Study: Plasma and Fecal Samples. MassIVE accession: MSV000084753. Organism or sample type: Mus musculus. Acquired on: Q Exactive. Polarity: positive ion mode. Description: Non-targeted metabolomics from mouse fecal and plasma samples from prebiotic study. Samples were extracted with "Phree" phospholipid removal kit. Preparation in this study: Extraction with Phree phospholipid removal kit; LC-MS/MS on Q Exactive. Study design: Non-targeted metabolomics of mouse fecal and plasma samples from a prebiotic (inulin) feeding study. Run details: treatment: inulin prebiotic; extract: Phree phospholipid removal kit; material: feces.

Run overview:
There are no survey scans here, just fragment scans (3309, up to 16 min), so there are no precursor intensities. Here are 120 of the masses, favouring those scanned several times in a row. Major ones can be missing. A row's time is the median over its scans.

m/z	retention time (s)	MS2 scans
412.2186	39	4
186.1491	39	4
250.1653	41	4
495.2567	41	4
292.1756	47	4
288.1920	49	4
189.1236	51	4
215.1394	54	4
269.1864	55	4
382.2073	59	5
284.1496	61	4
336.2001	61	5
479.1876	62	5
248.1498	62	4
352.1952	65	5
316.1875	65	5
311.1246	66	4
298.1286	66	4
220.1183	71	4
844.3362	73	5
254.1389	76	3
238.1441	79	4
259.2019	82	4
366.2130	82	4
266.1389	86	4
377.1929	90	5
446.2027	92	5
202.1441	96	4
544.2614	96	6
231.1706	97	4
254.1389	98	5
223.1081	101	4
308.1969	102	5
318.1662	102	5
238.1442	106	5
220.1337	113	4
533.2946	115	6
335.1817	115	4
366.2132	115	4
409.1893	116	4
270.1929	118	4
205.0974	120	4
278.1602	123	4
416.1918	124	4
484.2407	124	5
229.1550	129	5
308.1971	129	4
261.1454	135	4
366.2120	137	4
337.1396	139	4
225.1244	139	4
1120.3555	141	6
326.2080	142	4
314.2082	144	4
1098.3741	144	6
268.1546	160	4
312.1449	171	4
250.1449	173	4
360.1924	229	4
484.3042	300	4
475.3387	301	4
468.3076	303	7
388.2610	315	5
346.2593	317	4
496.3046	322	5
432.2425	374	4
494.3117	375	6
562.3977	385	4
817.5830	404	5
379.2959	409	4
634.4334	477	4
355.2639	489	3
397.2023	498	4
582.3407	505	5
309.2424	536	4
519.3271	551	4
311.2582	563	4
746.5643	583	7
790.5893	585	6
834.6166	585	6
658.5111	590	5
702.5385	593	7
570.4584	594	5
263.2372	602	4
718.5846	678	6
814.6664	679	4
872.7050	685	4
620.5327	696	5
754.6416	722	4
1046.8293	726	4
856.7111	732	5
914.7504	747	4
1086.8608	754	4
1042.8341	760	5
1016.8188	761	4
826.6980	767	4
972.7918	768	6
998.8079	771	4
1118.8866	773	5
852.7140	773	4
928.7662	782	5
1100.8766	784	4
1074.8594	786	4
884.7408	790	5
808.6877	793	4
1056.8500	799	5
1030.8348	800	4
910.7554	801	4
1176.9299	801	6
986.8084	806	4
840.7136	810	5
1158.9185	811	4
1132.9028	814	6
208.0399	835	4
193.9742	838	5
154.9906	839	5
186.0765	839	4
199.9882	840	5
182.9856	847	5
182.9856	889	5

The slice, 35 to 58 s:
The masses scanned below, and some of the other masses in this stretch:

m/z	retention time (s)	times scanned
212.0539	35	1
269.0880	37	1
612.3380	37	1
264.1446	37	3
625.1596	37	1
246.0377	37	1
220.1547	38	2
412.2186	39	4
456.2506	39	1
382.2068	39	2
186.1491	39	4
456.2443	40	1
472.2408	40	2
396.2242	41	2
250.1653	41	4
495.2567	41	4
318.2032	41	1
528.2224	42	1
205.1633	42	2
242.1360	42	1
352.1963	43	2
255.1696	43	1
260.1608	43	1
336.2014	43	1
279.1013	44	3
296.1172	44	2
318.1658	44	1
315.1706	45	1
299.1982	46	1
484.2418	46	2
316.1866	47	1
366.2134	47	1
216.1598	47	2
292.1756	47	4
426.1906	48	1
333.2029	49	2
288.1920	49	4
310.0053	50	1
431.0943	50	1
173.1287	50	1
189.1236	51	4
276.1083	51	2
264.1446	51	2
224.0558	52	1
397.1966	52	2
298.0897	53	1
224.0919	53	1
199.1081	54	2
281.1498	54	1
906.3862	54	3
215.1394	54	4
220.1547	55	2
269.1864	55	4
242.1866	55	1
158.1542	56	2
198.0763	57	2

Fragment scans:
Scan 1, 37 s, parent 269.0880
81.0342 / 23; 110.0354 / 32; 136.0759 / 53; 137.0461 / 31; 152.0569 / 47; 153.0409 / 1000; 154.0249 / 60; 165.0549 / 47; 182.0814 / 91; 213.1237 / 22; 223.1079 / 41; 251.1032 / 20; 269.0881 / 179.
Ion C10H13N4O5+, likely [M+H]+ of C10H12N4O5; structure open.
Peak assignments: 136.0759: C8H10NO+; 153.0409: C5H5N4O2+; 154.0249: C5H4N3O3+; 182.0814: C9H12NO3+ loss of CHN3O2; 269.0881: C10H13N4O5+ precursor

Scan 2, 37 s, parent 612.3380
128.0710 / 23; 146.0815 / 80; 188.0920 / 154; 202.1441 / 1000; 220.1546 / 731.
Ranked ion formulas (unconfirmed): C31H50NO11+, score 0.77. The first would be C31H46O11 as [M+NH4]+. Under C31H50NO11+: assigned product ions: 220.1546 C10H22NO4+, 202.1441 C10H20NO3+, 188.0920 C8H14NO4+. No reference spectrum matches.

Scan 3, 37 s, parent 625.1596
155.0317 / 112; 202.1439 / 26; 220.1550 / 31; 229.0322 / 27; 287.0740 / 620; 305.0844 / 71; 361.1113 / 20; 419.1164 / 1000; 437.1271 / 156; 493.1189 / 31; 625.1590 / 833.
Ion C22H34NaO19+, likely [M+Na]+ of C22H34O19; structure open. Likely class: Organooxygen compounds.
Chance of each structure for C22H34O19 [M+Na]+: 46% Ribocitrin, O=C(O)CCC(CC(=O)O)(OC1OC(CO)C(OC2OC(CO)C(O)C2OC2OC(CO)C(O)C2O)C1O)C(=O)O; 18% O=C(O)CCC(CC(=O)O)(OC1OC(CO)C(OC2OC(CO)C(O)C2O)C1OC1OC(CO)C(O)C1O)C(=O)O; 36% none of these
Peak assignments: 155.0317: C5H8NaO4+; 287.0740: C10H16NaO8+; 305.0844: C10H18NaO9+; 419.1164: C15H24NaO12+; 437.1271: C15H26NaO13+; 625.1590: C22H34NaO19+ precursor

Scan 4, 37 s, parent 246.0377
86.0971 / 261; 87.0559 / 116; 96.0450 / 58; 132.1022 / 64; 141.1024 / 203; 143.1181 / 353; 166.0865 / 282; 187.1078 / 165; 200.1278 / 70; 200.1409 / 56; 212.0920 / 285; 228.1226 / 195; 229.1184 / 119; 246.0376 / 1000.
By mass alone: 96.0450 C5H6NO+, 87.0559 C3H7N2O+. No formula scored well. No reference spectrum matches.

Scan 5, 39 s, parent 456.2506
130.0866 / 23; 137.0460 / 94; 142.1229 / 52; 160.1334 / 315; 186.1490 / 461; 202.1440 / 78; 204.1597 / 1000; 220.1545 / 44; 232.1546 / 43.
By mass alone: 160.1334 C8H18NO2+, 142.1229 C8H16NO+, 137.0460 C5H5N4O+. Ranked ion formulas (unconfirmed): C25H34N3O5+, score 0.08. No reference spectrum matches.

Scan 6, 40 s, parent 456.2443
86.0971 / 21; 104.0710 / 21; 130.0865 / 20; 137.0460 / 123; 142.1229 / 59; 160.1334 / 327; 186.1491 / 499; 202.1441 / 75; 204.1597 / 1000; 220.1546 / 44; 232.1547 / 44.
Ranked ion formulas (unconfirmed): C19H38NO11+, score 0.81. Under C19H38NO11+: assigned ions: 232.1547 C11H22NO4+, 220.1546 C10H22NO4+, 204.1597 C10H22NO3+, 202.1441 C10H20NO3+, 186.1491 C10H20NO2+, 160.1334 C8H18NO2+. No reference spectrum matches.

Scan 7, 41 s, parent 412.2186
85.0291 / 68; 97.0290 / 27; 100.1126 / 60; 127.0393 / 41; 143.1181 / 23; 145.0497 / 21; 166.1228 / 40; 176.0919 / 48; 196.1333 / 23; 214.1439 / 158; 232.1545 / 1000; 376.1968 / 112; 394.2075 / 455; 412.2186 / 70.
Ion C17H34NO10+, likely [M+H]+ of C17H33NO10; structure open. Likely class: Organooxygen compounds.
Peak assignments: 85.0291: C4H5O2+; 100.1126: C6H14N+; 127.0393: C6H7O3+; 176.0919: C7H14NO4+; 214.1439: C11H20NO3+; 232.1545: C11H22NO4+; 376.1968: C17H30NO8+ loss of 2 H2O; 394.2075: C17H32NO9+ loss of H2O; 412.2186: C17H34NO10+ precursor

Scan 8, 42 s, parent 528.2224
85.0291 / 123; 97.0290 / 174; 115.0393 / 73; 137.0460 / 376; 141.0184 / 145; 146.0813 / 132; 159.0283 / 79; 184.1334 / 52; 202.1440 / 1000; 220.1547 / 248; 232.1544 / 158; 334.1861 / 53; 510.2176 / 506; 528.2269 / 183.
By mass alone: 146.0813 C6H12NO3+, 137.0460 C5H5N4O+, 115.0393 C5H7O3+, 97.0290 C5H5O2+, 85.0291 C4H5O2+. No formula scored well. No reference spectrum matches.

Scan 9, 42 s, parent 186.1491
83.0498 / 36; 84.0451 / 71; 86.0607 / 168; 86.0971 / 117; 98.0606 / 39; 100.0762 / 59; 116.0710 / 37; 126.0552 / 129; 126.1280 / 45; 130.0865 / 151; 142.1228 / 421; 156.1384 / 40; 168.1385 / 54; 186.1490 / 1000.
Ion formula C10H20NO2+; adduct and structure open.
Peak assignments: 83.0498: C5H7O+; 84.0451: C4H6NO+; 86.0607: C4H8NO+; 86.0971: C5H12N+; 98.0606: C5H8NO+ loss of C5H12O; 100.0762: C5H10NO+ loss of C5H10O; 116.0710: C5H10NO2+ loss of C5H10; 126.1280: C8H16N+ loss of C2H4O2; 130.0865: C6H12NO2+ loss of C4H8; 142.1228: C8H16NO+ loss of C2H4O; 156.1384: C9H18NO+ loss of CH2O; 168.1385: C10H18NO+ loss of H2O; 186.1490: C10H20NO2+ precursor

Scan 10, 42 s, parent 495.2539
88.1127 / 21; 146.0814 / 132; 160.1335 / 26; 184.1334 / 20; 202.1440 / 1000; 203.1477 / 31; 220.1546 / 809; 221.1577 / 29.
By mass alone: 146.0814 C6H12NO3+. Ranked ion formulas (unconfirmed): C25H39N2O6S+, score 0.16. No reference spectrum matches.

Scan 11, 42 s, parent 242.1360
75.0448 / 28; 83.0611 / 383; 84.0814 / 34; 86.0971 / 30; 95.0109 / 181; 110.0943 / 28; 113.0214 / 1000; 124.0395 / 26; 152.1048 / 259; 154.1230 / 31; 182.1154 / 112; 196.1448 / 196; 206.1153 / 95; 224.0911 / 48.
Ion C10H21NNaO4+, likely [M+Na]+ of C10H21NO4; structure open.
Peak assignments: 95.0109: C3H4NaO2+; 113.0214: C3H6NaO3+; 152.1048: C7H15NNaO+ loss of C3H6O3; 182.1154: C8H17NNaO2+ loss of C2H4O2

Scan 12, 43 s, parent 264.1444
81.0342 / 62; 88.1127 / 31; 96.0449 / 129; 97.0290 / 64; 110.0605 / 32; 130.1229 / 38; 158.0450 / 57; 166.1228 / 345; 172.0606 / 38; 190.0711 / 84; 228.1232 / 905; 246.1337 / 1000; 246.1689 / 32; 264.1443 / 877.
[M+H]+ of C11H21NO6; a weak lead is 3,4,5,6-tetrahydroxy-N-(3-methylbutyl)oxane-2-carboxamide, CC(C)CCNC(=O)C1OC(O)C(O)C(O)C1O or something close to it. Likely class: Organooxygen compounds.
Peak assignments: 81.0342: C5H5O+; 96.0449: C5H6NO+; 97.0290: C5H5O2+; 166.1228: C10H16NO+; 190.0711: C7H12NO5+ loss of C4H10O; 228.1232: C11H18NO4+ loss of 2 H2O; 246.1337: C11H20NO5+ loss of H2O; 264.1443: C11H22NO6+ precursor

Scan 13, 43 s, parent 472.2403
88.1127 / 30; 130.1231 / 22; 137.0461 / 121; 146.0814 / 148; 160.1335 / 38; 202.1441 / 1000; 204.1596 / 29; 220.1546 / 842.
By mass alone: 146.0814 C6H12NO3+, 137.0461 C5H5N4O+. Ranked ion formulas (unconfirmed): C19H38NO12+, score 0.45; C20H34N5O8+, score 0.24. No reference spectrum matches.

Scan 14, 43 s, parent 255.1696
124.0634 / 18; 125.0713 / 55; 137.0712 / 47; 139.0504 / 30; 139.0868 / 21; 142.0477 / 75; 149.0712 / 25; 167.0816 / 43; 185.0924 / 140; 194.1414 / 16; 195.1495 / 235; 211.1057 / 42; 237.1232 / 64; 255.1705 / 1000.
Ion formula C13H23N2O3+; adduct and structure open.
Peak assignments: 125.0713: C6H9N2O+; 137.0712: C7H9N2O+; 139.0504: C6H7N2O2+; 139.0868: C7H11N2O+; 167.0816: C8H11N2O2+ loss of C5H12O; 185.0924: C8H13N2O3+ loss of C5H10; 195.1495: C11H19N2O+ loss of C2H4O2; 255.1705: C13H23N2O3+ precursor

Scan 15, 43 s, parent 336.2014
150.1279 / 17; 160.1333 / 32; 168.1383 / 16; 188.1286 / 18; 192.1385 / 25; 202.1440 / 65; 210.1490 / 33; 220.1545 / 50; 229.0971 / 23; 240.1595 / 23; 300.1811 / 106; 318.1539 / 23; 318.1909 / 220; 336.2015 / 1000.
Tentative composition C15H30NO7+.
Peak assignments: 150.1279: C10H16N+; 160.1333: C8H18NO2+; 168.1383: C10H18NO+; 188.1286: C9H18NO3+; 192.1385: C12H18NO+; 202.1440: C10H20NO3+; 210.1490: C12H20NO2+; 220.1545: C10H22NO4+; 240.1595: C13H22NO3+; 300.1811: C15H26NO5+ loss of 2 H2O; 318.1909: C15H28NO6+ loss of H2O; 336.2015: C15H30NO7+ precursor

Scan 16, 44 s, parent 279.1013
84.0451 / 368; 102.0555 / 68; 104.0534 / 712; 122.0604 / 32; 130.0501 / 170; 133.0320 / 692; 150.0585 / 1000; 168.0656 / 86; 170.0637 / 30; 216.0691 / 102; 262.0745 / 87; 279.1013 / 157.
Level 2: gamma-Glutamylmethionine | C10H18N2O5S | [M+H]+ | CSCCC(NC(=O)CCC(N)C(=O)O)C(=O)O A positional isomer or stereoisomer could give the same spectrum.
Peak assignments: 84.0451: C4H6NO+; 102.0555: C4H8NO2+; 104.0534: C4H10NS+; 122.0604: C7H8NO+; 130.0501: C5H8NO3+; 133.0320: C5H9O2S+; 150.0585: C5H12NO2S+; 168.0656: C8H10NO3+; 170.0637: C8H12NOS+; 216.0691: C9H14NO3S+ loss of CH5NO2; 262.0745: C10H16NO5S+ loss of NH3; 279.1013: C10H19N2O5S+ precursor

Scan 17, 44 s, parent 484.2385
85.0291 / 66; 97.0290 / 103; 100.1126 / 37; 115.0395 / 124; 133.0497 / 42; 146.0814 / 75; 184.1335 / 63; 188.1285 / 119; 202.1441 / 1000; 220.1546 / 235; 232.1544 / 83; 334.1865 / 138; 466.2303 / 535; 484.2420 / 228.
Tentative composition C20H38NO12+.
Peak assignments: 85.0291: C4H5O2+; 97.0290: C5H5O2+; 115.0395: C5H7O3+; 133.0497: C5H9O4+; 146.0814: C6H12NO3+; 184.1335: C10H18NO2+; 188.1285: C9H18NO3+; 202.1441: C10H20NO3+; 220.1546: C10H22NO4+; 232.1544: C11H22NO4+; 334.1865: C15H28NO7+; 466.2303: C20H36NO11+ loss of H2O; 484.2420: C20H38NO12+ precursor

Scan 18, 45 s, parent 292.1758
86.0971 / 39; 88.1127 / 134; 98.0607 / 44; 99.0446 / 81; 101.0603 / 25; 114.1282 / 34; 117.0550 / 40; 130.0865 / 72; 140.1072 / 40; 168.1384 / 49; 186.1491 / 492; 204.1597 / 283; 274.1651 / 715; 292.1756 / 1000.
Ion C13H26NO6+, likely [M+H]+ of C13H25NO6; structure open.
Peak assignments: 86.0971: C5H12N+; 88.1127: C5H14N+; 98.0607: C5H8NO+; 99.0446: C5H7O2+; 114.1282: C7H16N+; 117.0550: C5H9O3+; 130.0865: C6H12NO2+; 140.1072: C8H14NO+; 168.1384: C10H18NO+; 186.1491: C10H20NO2+; 204.1597: C10H22NO3+ loss of C3H4O3; 274.1651: C13H24NO5+ loss of H2O; 292.1756: C13H26NO6+ precursor

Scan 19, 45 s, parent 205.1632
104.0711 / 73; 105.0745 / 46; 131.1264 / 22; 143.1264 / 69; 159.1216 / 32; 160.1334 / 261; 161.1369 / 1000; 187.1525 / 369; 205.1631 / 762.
Ion formula C10H22NO3+; adduct and structure open. What was isolated is the M+1 isotope of that ion.

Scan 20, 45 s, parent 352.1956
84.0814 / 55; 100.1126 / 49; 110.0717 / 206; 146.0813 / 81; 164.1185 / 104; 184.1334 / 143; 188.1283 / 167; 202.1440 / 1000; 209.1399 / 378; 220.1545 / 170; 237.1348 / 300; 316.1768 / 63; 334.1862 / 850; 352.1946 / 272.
Ion C15H30NO8+, likely [M+H]+ of C15H29NO8; structure open.
Peak assignments: 84.0814: C5H10N+; 100.1126: C6H14N+; 146.0813: C6H12NO3+; 184.1334: C10H18NO2+; 188.1283: C9H18NO3+; 202.1440: C10H20NO3+; 220.1545: C10H22NO4+; 237.1348: C10H21O6+; 316.1768: C15H26NO6+ loss of 2 H2O; 334.1862: C15H28NO7+ loss of H2O; 352.1946: C15H30NO8+ precursor

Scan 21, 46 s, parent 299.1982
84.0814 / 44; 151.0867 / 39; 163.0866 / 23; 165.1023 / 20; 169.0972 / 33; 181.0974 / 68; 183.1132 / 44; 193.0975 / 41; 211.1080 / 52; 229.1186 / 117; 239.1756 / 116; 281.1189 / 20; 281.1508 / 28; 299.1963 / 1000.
By mass alone: 84.0814 C5H10N+. No formula scored well. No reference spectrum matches.

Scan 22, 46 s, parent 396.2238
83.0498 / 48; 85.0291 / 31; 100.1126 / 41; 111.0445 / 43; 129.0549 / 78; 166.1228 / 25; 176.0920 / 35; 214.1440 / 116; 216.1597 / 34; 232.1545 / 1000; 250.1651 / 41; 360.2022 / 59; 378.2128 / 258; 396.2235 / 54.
Precursor ion composition C17H34NO9+; no structure assigned.
Peak assignments: 83.0498: C5H7O+; 100.1126: C6H14N+; 111.0445: C6H7O2+; 129.0549: C6H9O3+; 214.1440: C11H20NO3+; 232.1545: C11H22NO4+; 250.1651: C11H24NO5+; 360.2022: C17H30NO7+ loss of 2 H2O; 378.2128: C17H32NO8+ loss of H2O; 396.2235: C17H34NO9+ precursor

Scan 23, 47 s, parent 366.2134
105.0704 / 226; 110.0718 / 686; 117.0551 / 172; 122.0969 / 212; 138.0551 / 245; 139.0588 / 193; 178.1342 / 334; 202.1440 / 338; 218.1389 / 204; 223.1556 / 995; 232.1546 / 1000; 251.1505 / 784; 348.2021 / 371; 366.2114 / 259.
Ion C17H28N5O4+, likely [M+H]+ of C17H27N5O4; structure open. This scan alone may not settle the call.
Chance of each structure for C17H27N5O4 [M+H]+: 28% CC(C)CC(N)C(=O)NC(Cc1cnc[nH]1)C(=O)N1CCCC1C(=O)O; 12% CCC(C)C(N)C(=O)NC(Cc1cnc[nH]1)C(=O)N1CCCC1C(=O)O; 60% none of these
Peak assignments: 105.0704: C8H9+; 110.0718: C5H8N3+; 117.0551: C5H9O3+; 122.0969: C8H12N+; 138.0551: C7H8NO2+; 178.1342: C10H16N3+; 202.1440: C10H20NO3+; 218.1389: C10H20NO4+; 223.1556: C11H19N4O+; 232.1546: C11H22NO4+; 251.1505: C12H19N4O2+; 366.2114: C17H28N5O4+ precursor

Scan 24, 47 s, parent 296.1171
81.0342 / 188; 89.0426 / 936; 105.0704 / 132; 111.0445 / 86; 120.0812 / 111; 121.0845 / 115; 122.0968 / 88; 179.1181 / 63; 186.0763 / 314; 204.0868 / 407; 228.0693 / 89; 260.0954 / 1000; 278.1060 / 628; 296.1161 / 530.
Losses from the precursor: H2O to 278.1060, 2 H2O to 260.0954. By mass alone: 122.0968 C8H12N+, 120.0812 C8H10N+, 111.0445 C6H7O2+, 105.0704 C8H9+, 81.0342 C5H5O+. Ranked ion formulas (unconfirmed): C11H22NO6S+, score 0.13. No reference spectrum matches.

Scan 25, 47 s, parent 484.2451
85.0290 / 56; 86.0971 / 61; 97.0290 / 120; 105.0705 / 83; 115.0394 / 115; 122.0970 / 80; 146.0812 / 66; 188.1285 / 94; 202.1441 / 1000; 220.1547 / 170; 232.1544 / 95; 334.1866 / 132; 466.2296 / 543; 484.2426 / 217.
By mass alone: 146.0812 C6H12NO3+, 122.0970 C8H12N+, 115.0394 C5H7O3+, 105.0705 C8H9+, 97.0290 C5H5O2+, 86.0971 C5H12N+, 85.0290 C4H5O2+. No formula scored well. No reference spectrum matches.

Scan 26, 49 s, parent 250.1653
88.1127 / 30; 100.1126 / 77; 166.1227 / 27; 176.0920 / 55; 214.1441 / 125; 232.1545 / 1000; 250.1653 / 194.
Ion C11H24NO5+, likely [M+H]+ of C11H23NO5; structure open. Likely class: Organooxygen compounds.
Chance of each structure for C11H23NO5 [M+H]+: 9% 3,4,5,6-tetrahydroxy-2-(pentylamino)hexanal, CCCCCNC(C=O)C(O)C(O)C(O)CO; 4% CC(C)CCNCC1OC(O)(CO)C(O)C1O; 3% CC(C)CCNC(C=O)C(O)C(O)C(O)CO (in silico); 84% none of these
Peak assignments: 100.1126: C6H14N+; 176.0920: C7H14NO4+ loss of C4H10O; 214.1441: C11H20NO3+ loss of 2 H2O; 232.1545: C11H22NO4+ loss of H2O; 250.1653: C11H24NO5+ precursor

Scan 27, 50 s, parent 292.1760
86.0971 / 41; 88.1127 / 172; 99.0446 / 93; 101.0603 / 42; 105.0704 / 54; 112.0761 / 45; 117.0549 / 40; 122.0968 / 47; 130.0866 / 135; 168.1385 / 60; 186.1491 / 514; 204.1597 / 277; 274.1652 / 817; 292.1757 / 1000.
Ion C13H26NO6+, likely [M+H]+ of C13H25NO6; structure open.
Peak assignments: 86.0971: C5H12N+; 88.1127: C5H14N+; 99.0446: C5H7O2+; 101.0603: C5H9O2+; 105.0704: C8H9+; 112.0761: C6H10NO+; 117.0549: C5H9O3+; 122.0968: C8H12N+; 130.0866: C6H12NO2+; 168.1385: C10H18NO+; 186.1491: C10H20NO2+; 204.1597: C10H22NO3+ loss of C3H4O3; 274.1652: C13H24NO5+ loss of H2O; 292.1757: C13H26NO6+ precursor

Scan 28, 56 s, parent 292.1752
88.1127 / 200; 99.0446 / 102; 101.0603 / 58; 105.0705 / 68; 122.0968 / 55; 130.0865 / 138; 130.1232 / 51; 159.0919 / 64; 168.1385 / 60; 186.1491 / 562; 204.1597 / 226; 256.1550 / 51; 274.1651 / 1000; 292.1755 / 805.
Ion C13H26NO6+, likely [M+H]+ of C13H25NO6; structure open.
Peak assignments: 88.1127: C5H14N+; 99.0446: C5H7O2+; 101.0603: C5H9O2+; 105.0705: C8H9+; 122.0968: C8H12N+; 130.0865: C6H12NO2+; 130.1232: C7H16NO+; 168.1385: C10H18NO+; 186.1491: C10H20NO2+; 204.1597: C10H22NO3+ loss of C3H4O3; 256.1550: C13H22NO4+ loss of 2 H2O; 274.1651: C13H24NO5+ loss of H2O; 292.1755: C13H26NO6+ precursor

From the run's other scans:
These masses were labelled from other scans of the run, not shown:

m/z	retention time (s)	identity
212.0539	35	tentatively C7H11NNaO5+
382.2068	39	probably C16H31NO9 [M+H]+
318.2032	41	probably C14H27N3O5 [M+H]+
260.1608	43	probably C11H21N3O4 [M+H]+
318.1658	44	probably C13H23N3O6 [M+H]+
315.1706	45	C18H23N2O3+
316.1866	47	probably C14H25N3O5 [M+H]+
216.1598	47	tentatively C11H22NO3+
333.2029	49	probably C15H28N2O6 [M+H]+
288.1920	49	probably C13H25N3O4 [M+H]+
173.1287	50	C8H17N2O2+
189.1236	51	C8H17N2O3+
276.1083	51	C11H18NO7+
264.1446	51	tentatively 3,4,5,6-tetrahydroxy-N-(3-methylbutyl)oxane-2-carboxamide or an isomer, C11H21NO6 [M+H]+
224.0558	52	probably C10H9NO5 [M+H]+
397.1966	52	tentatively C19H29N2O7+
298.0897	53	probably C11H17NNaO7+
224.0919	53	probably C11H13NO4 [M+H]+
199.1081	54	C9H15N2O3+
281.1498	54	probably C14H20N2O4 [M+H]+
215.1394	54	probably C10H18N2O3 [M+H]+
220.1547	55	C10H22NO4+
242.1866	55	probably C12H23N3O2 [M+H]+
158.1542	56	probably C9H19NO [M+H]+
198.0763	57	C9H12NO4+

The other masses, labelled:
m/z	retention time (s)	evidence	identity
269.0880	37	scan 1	probably C10H12N4O5 [M+H]+
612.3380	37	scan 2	not assigned
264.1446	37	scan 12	tentatively 3,4,5,6-tetrahydroxy-N-(3-methylbutyl)oxane-2-carboxamide or an isomer, C11H21NO6 [M+H]+
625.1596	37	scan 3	probably C22H34O19 [M+Na]+
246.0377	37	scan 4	not assigned
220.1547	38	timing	probably [M+H]+ of the molecule that gives 242.1360 (C10H21NO4)
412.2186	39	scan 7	probably C17H33NO10 [M+H]+
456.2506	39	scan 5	not assigned
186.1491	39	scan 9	C10H20NO2+
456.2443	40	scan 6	not assigned
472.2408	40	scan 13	not assigned
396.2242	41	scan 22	C17H34NO9+
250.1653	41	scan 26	probably C11H23NO5 [M+H]+
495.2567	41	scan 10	not assigned
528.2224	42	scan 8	not assigned
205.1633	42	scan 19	perhaps an isotope peak of C10H22NO3+
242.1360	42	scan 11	probably C10H21NO4 [M+Na]+
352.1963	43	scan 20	probably C15H29NO8 [M+H]+
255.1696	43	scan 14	C13H23N2O3+
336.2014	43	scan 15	tentatively C15H30NO7+
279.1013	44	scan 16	putatively gamma-Glutamylmethionine, C10H18N2O5S [M+H]+
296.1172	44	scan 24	not assigned
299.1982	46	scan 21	not assigned
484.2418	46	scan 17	tentatively C20H38NO12+
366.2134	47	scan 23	probably C17H27N5O4 [M+H]+
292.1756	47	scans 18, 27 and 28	probably C13H25NO6 [M+H]+
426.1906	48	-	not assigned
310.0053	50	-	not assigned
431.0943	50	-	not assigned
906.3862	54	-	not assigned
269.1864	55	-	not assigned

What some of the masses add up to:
- At 42 s, 2 masses probably come from one molecule, C10H21NO4: 242.1360 [M+Na]+ and 220.1547 [M+H]+.